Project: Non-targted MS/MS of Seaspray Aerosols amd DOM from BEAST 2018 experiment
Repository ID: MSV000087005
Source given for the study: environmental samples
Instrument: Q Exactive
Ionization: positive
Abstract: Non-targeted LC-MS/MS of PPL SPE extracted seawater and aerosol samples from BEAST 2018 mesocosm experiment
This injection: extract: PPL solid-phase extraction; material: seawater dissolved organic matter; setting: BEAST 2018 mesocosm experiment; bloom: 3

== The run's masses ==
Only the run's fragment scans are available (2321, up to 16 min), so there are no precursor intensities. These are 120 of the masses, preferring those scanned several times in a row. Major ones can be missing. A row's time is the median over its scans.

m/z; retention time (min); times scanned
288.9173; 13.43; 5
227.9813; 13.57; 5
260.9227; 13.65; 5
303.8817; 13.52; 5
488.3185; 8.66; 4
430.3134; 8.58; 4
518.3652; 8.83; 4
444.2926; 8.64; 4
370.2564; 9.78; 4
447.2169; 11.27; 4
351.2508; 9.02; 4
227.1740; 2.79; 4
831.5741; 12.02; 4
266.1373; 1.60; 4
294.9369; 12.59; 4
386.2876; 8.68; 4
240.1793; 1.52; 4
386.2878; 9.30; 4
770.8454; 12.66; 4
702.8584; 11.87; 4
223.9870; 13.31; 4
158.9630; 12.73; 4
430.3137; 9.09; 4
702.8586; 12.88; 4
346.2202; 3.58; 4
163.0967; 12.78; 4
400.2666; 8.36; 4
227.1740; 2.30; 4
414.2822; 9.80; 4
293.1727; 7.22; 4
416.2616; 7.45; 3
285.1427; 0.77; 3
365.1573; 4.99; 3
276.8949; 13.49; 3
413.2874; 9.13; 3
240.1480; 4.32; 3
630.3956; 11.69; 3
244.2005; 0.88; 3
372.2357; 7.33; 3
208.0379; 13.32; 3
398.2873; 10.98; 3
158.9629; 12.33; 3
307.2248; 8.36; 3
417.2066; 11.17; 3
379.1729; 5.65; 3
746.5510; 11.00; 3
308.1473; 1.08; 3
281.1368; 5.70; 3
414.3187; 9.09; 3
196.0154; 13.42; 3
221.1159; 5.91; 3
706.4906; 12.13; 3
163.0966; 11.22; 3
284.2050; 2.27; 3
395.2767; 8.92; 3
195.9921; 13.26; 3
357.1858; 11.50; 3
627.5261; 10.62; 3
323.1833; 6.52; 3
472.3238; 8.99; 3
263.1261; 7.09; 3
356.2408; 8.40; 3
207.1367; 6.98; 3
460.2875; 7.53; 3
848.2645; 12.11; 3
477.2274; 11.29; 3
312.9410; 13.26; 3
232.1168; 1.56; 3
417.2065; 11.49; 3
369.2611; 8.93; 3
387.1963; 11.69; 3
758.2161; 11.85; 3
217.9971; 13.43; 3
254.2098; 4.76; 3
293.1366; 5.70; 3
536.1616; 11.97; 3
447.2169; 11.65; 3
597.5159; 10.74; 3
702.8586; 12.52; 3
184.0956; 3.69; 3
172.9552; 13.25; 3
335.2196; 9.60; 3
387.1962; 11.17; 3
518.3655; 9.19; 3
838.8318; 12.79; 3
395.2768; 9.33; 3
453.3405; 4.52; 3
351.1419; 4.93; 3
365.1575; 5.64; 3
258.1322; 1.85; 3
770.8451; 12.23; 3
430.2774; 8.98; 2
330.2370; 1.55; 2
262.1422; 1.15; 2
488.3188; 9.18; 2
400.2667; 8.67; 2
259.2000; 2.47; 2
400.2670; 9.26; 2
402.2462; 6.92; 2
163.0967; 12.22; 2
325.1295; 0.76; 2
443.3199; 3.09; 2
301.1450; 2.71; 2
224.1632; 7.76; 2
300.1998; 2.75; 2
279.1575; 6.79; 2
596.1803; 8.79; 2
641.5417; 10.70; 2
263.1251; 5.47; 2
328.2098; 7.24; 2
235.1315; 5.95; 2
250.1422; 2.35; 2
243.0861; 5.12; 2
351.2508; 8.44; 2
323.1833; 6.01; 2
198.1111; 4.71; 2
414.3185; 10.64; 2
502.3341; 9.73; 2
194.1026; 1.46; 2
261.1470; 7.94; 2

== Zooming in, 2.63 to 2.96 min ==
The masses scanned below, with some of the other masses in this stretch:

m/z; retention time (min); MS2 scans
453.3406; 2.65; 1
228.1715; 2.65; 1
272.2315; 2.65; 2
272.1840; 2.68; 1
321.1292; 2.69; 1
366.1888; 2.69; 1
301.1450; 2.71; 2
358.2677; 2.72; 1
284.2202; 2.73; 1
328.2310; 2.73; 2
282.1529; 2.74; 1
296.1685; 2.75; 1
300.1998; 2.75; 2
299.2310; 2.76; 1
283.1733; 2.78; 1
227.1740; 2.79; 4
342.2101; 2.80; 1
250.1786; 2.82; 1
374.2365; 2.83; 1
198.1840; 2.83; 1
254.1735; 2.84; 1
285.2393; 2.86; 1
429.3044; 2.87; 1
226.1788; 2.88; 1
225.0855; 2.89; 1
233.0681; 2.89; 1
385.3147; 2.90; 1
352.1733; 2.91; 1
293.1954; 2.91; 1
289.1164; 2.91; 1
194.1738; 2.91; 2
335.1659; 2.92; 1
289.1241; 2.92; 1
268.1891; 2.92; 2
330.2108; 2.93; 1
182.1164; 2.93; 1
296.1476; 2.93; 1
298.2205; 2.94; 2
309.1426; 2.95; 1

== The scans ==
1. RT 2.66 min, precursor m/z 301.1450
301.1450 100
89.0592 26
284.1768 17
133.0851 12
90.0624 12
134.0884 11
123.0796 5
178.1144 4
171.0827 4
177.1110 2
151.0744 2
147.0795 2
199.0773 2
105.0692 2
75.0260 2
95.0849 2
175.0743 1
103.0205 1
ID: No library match. No confident formula. Fragments with one fitting formula: 151.0744 C9H11O2+, 133.0851 C6H13O3+, 123.0796 C8H11O+, 105.0692 C8H9+, 95.0849 C7H11+, 89.0592 C4H9O2+.

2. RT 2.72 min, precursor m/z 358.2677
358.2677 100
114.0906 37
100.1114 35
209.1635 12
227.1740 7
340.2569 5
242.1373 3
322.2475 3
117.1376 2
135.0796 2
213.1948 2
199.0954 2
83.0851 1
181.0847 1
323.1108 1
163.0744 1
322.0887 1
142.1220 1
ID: Likely formula C18H35N3O4 ([M+H]+, ion C18H36N3O4+). Likely class: Fatty Acyls.
Possible structures for C18H35N3O4 [M+H]+ (probability):
- 6-[6-(6-aminohexanoylamino)hexanoylamino]hexanoic acid, NCCCCCC(=O)NCCCCCC(=O)NCCCCCC(=O)O (0.06)
- NCCCCCCNC(=O)CCCCC(=O)NCCCCCC(=O)O (in silico) (0.05)
- other (0.89)
Peaks:
- 358.2677 C18H36N3O4+ (precursor)
- 340.2569 C18H34N3O3+
- 322.2475 C18H32N3O2+
- 242.1373 C12H20NO4+
- 227.1740 C12H23N2O2+
- 213.1948 C12H25N2O+
- 209.1635 C12H21N2O+
- 199.0954 C10H15O4+
- 135.0796 C9H11O+
- 117.1376 C6H17N2+
- 114.0906 C6H12NO+
- 100.1114 C6H14N+

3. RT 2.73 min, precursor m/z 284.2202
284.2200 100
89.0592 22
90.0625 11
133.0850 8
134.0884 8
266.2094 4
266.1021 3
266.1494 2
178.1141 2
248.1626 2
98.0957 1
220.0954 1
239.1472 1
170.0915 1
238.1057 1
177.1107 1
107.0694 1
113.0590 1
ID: Tentative composition C16H30NO3+. The call may need more than this one scan.
Peaks:
- 284.2200 C16H30NO3+ (precursor)
- 266.2094 C16H28NO2+
- 98.0957 C6H12N+

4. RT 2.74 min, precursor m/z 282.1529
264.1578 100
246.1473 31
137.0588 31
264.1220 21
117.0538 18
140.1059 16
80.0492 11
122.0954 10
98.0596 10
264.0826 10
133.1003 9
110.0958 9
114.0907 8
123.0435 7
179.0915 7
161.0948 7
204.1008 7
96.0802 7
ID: Tentative composition C11H24NO7+. The call may need more than this one scan.

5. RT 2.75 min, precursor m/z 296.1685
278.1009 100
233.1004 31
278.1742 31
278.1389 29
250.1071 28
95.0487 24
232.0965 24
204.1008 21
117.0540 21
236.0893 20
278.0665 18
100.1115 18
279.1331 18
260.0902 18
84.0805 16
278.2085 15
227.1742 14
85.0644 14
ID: The ion is C12H26NO7+. This scan alone may not settle the call.

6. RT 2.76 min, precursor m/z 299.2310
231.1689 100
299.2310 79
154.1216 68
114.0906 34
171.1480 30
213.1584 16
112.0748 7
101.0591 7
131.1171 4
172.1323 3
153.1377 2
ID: Likely formula C16H30N2O3 ([M+H]+, ion C16H31N2O3+).
Peaks:
- 299.2310 C16H31N2O3+ (precursor)
- 231.1689 C11H23N2O3+
- 213.1584 C11H21N2O2+
- 171.1480 C9H19N2O+
- 154.1216 C9H16NO+
- 114.0906 C6H12NO+
- 112.0748 C6H10NO+
- 101.0591 C5H9O2+

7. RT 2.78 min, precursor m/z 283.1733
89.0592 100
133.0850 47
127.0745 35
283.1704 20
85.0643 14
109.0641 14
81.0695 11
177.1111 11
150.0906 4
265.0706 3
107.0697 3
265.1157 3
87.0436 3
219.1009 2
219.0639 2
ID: Likely Hexaethylene glycol, OCCOCCOCCOCCOCCOCCO (C12H26O7, [M+H]+).
Possible structures for C12H26O7 [M+H]+ (probability):
- Hexaethylene glycol, OCCOCCOCCOCCOCCOCCO (0.80)
- other (0.20)
Peaks:
- 283.1704 C12H27O7+ (precursor)
- 177.1111 C8H17O4+ (*CCOCCOCCOCCO)
- 133.0850 C6H13O3+ (*CCOCCOCCO)
- 127.0745 C7H11O2+
- 109.0641 C7H9O+
- 89.0592 C4H9O2+ (*CCOCCO)
- 85.0643 C5H9O+
- 81.0695 C6H9+

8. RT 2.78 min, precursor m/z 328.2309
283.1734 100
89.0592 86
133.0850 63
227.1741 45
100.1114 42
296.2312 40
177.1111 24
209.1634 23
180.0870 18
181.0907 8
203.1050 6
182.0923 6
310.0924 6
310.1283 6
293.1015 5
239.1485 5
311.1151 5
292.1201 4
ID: Tentative composition C14H34NO7+.
Peaks:
- 283.1734 C12H27O7+
- 177.1111 C8H17O4+
- 133.0850 C6H13O3+
- 89.0592 C4H9O2+

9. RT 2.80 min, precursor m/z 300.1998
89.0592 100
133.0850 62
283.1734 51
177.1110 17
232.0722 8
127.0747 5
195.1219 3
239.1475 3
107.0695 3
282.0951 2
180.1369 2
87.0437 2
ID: Appears at about the same time as scan 7, and the two masses fit one molecule, C12H26O7, as [M+H]+ there and [M+NH4]+ here. Hexaethylene glycol, OCCOCCOCCOCCOCCOCCO; C12H26O7, [M+NH4]+. No standard was run.
Possible structures for C12H26O7 [M+NH4]+ (probability):
- Hexaethylene glycol, OCCOCCOCCOCCOCCOCCO (0.94)
- other (0.06)
Peaks:
- 283.1734 C12H27O7+
- 133.0850 C6H13O3+ (*CCOCCOCCO)
- 127.0747 C7H11O2+
- 89.0592 C4H9O2+ (*CCOCCO)

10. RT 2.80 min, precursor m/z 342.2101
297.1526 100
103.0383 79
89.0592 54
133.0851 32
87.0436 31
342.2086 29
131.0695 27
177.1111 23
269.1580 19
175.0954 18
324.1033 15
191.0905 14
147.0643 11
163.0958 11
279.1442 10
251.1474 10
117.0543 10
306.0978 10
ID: [M+NH4]+ of C14H28O8; a weak lead is CCOC(=O)COCCOCCOCCOCCOCCO or something close to it.
Possible structures for C14H28O8 [M+NH4]+ (probability):
- CCOC(=O)COCCOCCOCCOCCOCCO (0.42)
- other (0.58)
Peaks:
- 342.2086 C14H32NO8+ (precursor)
- 297.1526 C12H25O8+
- 269.1580 C11H25O7+
- 251.1474 C11H23O6+
- 177.1111 C8H17O4+
- 175.0954 C8H15O4+
- 163.0958 C7H15O4+
- 147.0643 C6H11O4+
- 133.0851 C6H13O3+
- 131.0695 C6H11O3+
- 117.0543 C5H9O3+
- 103.0383 C4H7O3+
- 89.0592 C4H9O2+
- 87.0436 C4H7O2+

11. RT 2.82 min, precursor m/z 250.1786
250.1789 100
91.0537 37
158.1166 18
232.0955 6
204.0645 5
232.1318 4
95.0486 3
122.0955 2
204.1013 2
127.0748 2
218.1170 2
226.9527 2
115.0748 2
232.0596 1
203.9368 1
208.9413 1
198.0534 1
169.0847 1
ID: Likely formula C15H24NO2 ([M]+, ion C15H24NO2+).
Possible structures (probability):
- C[N+](C)(CCCCCC(=O)O)Cc1ccccc1 as [M]+ (in silico) (0.21)
- 8-(benzylamino)octanoic acid, O=C(O)CCCCCCCNCc1ccccc1 as [M+H]+ (0.03)
- other (0.76)
Peaks:
- 250.1789 C15H24NO2+ (precursor)
- 158.1166 C8H16NO2+
- 127.0748 C7H11O2+
- 122.0955 C8H12N+
- 115.0748 C6H11O2+
- 95.0486 C6H7O+
- 91.0537 C7H7+

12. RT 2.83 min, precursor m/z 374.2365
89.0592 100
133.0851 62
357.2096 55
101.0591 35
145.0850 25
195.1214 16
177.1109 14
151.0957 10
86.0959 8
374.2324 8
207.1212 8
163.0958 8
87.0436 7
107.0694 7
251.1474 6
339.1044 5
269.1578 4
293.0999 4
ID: Likely formula C15H32O9 ([M+NH4]+, ion C15H36NO9+). Likely class: Glycerolipids.
Peaks:
- 374.2324 C15H36NO9+ (precursor)
- 357.2096 C15H33O9+
- 195.1214 C8H19O5+
- 177.1109 C8H17O4+
- 163.0958 C7H15O4+
- 151.0957 C6H15O4+
- 145.0850 C7H13O3+
- 133.0851 C6H13O3+
- 107.0694 C4H11O3+
- 101.0591 C5H9O2+
- 89.0592 C4H9O2+
- 87.0436 C4H7O2+

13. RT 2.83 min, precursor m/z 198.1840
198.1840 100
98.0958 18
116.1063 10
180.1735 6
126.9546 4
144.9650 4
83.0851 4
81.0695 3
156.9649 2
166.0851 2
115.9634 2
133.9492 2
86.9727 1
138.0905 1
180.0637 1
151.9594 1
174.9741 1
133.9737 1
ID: Likely formula C12H23NO ([M+H]+, ion C12H24NO+).
Possible structures for C12H23NO [M+H]+ (probability):
- 2-(cyclohexylamino)cyclohexan-1-ol, OC1CCCCC1NC1CCCCC1 (0.18)
- other (0.82)
Peaks:
- 198.1840 C12H24NO+ (precursor)
- 180.1735 C12H22N+
- 116.1063 C6H14NO+
- 98.0958 C6H12N+
- 83.0851 C6H11+
- 81.0695 C6H9+

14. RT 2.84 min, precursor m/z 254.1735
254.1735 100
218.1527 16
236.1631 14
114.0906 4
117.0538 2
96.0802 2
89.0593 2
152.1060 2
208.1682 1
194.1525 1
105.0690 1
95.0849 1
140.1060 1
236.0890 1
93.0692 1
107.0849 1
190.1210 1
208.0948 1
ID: Likely formula C14H23NO3 ([M+H]+, ion C14H24NO3+).
Peaks:
- 254.1735 C14H24NO3+ (precursor)
- 236.1631 C14H22NO2+
- 218.1527 C14H20NO+
- 208.1682 C13H22NO+
- 194.1525 C12H20NO+
- 190.1210 C12H16NO+
- 152.1060 C9H14NO+
- 140.1060 C8H14NO+
- 117.0538 C5H9O3+
- 114.0906 C6H12NO+
- 107.0849 C8H11+
- 105.0690 C8H9+
- 96.0802 C6H10N+
- 95.0849 C7H11+
- 93.0692 C7H9+

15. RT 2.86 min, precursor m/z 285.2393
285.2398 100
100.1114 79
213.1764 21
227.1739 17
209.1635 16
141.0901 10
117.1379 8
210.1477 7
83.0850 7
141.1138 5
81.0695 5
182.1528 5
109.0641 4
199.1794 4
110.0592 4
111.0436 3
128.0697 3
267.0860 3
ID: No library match. No confident formula. Fragments with one fitting formula: 83.0850 C6H11+, 81.0695 C6H9+.

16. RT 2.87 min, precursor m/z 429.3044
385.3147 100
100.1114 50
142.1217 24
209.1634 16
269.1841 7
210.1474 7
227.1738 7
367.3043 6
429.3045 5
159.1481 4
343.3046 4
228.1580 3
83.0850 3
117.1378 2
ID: Likely formula C21H40N4O5 ([M+H]+, ion C21H41N4O5+). Likely class: Fatty Acyls.
Peaks:
- 429.3045 C21H41N4O5+ (precursor)
- 385.3147 C20H41N4O3+
- 367.3043 C20H39N4O2+
- 269.1841 C14H25N2O3+
- 227.1738 C12H23N2O2+
- 210.1474 C12H20NO2+
- 209.1634 C12H21N2O+
- 159.1481 C8H19N2O+
- 142.1217 C8H16NO+
- 100.1114 C6H14N+

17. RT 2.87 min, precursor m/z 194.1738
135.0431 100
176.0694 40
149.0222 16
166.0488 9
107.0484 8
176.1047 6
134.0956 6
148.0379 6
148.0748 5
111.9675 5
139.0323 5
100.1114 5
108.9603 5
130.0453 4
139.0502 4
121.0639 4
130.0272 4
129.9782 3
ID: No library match. No confident formula.

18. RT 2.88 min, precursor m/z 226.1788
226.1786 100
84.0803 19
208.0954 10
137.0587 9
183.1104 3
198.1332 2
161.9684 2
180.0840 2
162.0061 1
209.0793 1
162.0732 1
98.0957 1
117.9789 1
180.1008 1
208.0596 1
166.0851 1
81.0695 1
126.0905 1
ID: Tentative composition C13H24NO2+.

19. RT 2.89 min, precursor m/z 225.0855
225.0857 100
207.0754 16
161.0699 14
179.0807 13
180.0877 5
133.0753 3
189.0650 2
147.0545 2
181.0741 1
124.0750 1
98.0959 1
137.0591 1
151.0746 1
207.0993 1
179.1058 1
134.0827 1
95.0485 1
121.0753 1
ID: Likely formula C10H12N2O4 ([M+H]+, ion C10H13N2O4+).
Peaks:
- 225.0857 C10H13N2O4+ (precursor)
- 207.0754 C10H11N2O3+
- 189.0650 C10H9N2O2+
- 180.0877 C9H12N2O2+•
- 179.0807 C9H11N2O2+
- 161.0699 C9H9N2O+
- 151.0746 C9H11O2+
- 147.0545 C8H7N2O+
- 137.0591 C8H9O2+
- 133.0753 C8H9N2+
- 124.0750 C7H10NO+
- 121.0753 C7H9N2+
- 95.0485 C6H7O+

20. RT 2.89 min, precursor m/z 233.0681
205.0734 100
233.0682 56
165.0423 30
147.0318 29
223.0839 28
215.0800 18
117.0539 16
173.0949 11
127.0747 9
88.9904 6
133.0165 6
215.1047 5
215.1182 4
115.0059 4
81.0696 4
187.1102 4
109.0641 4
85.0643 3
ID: Reads as calcium adduct ion (CaC8H17O5+).

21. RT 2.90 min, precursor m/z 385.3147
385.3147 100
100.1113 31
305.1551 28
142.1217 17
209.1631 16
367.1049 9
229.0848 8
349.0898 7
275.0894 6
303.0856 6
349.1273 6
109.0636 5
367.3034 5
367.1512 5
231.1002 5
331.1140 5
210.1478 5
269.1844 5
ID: The ion is C20H41N4O3+. This scan alone may not settle the call.

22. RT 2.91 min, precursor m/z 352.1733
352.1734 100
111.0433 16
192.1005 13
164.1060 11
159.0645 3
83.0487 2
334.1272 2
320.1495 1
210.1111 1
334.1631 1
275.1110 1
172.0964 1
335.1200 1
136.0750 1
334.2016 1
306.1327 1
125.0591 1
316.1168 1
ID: Tentative composition C18H26NO6+.
Peaks:
- 352.1734 C18H26NO6+ (precursor)
- 334.1631 C18H24NO5+
- 210.1111 C11H16NO3+
- 192.1005 C11H14NO2+
- 172.0964 C8H14NO3+
- 164.1060 C10H14NO+
- 159.0645 C7H11O4+
- 136.0750 C8H10NO+
- 125.0591 C7H9O2+
- 111.0433 C6H7O2+
- 83.0487 C5H7O+

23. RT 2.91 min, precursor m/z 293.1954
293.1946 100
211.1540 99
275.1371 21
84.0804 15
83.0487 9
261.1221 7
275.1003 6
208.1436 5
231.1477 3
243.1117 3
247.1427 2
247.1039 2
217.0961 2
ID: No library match. Formula candidates: C15H25N4O2+, score 0.35. Fragments with one fitting formula: 84.0804 C5H10N+, 83.0487 C5H7O+.

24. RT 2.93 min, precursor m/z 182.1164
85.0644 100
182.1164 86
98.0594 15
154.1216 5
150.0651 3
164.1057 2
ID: The ion is C10H16NO2+.
Peaks:
- 182.1164 C10H16NO2+ (precursor)
- 154.1216 C9H16NO+
- 98.0594 C5H8NO+
- 85.0644 C5H9O+

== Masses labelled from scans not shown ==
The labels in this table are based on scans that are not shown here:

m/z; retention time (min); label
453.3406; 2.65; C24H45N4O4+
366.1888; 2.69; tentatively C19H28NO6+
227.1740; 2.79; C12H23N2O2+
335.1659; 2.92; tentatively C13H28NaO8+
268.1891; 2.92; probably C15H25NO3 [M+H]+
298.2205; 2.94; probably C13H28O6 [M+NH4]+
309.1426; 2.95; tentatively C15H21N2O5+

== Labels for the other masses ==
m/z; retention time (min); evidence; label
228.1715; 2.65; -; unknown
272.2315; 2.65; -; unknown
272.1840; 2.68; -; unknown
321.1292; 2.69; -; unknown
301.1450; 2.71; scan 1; unknown
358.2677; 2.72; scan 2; probably C18H35N3O4 [M+H]+
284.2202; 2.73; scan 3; tentatively C16H30NO3+
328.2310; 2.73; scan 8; tentatively C14H34NO7+, in a PEG-type series, so probably a contaminant
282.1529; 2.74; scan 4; tentatively C11H24NO7+
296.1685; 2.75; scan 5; probably C12H26NO7+
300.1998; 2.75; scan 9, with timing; probably [M+NH4]+ of the molecule that gives 283.1733 (likely Hexaethylene glycol), usually a lab contaminant
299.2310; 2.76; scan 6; probably C16H30N2O3 [M+H]+
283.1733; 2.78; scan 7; likely Hexaethylene glycol, C12H26O7 [M+H]+, usually a lab contaminant
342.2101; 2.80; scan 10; tentatively CCOC(=O)COCCOCCOCCOCCOCCO or an isomer, C14H28O8 [M+NH4]+, usually a lab contaminant
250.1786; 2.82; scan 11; probably C15H24NO2 [M]+
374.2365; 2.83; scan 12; probably C15H32O9 [M+NH4]+, in a PEG-type series, so probably a contaminant
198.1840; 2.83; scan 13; probably C12H23NO [M+H]+
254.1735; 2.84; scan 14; probably C14H23NO3 [M+H]+
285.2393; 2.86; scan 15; unknown
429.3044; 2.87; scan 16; probably C21H40N4O5 [M+H]+
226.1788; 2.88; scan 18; tentatively C13H24NO2+
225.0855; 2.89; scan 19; probably C10H12N2O4 [M+H]+
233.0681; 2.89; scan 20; probably a calcium adduct ion
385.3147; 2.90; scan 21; probably C20H41N4O3+
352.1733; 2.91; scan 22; tentatively C18H26NO6+
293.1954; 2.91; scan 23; unknown
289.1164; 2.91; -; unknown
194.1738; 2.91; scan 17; unknown
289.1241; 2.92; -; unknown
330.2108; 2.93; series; likely an ethoxylated polymer, one of a series with steps of C2H4O
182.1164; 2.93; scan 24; C10H16NO2+
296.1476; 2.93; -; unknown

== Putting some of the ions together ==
- At 2.78 min, 2 masses probably come from one molecule, likely Hexaethylene glycol (C12H26O7), usually a lab contaminant: 283.1733 [M+H]+ and 300.1998 [M+NH4]+.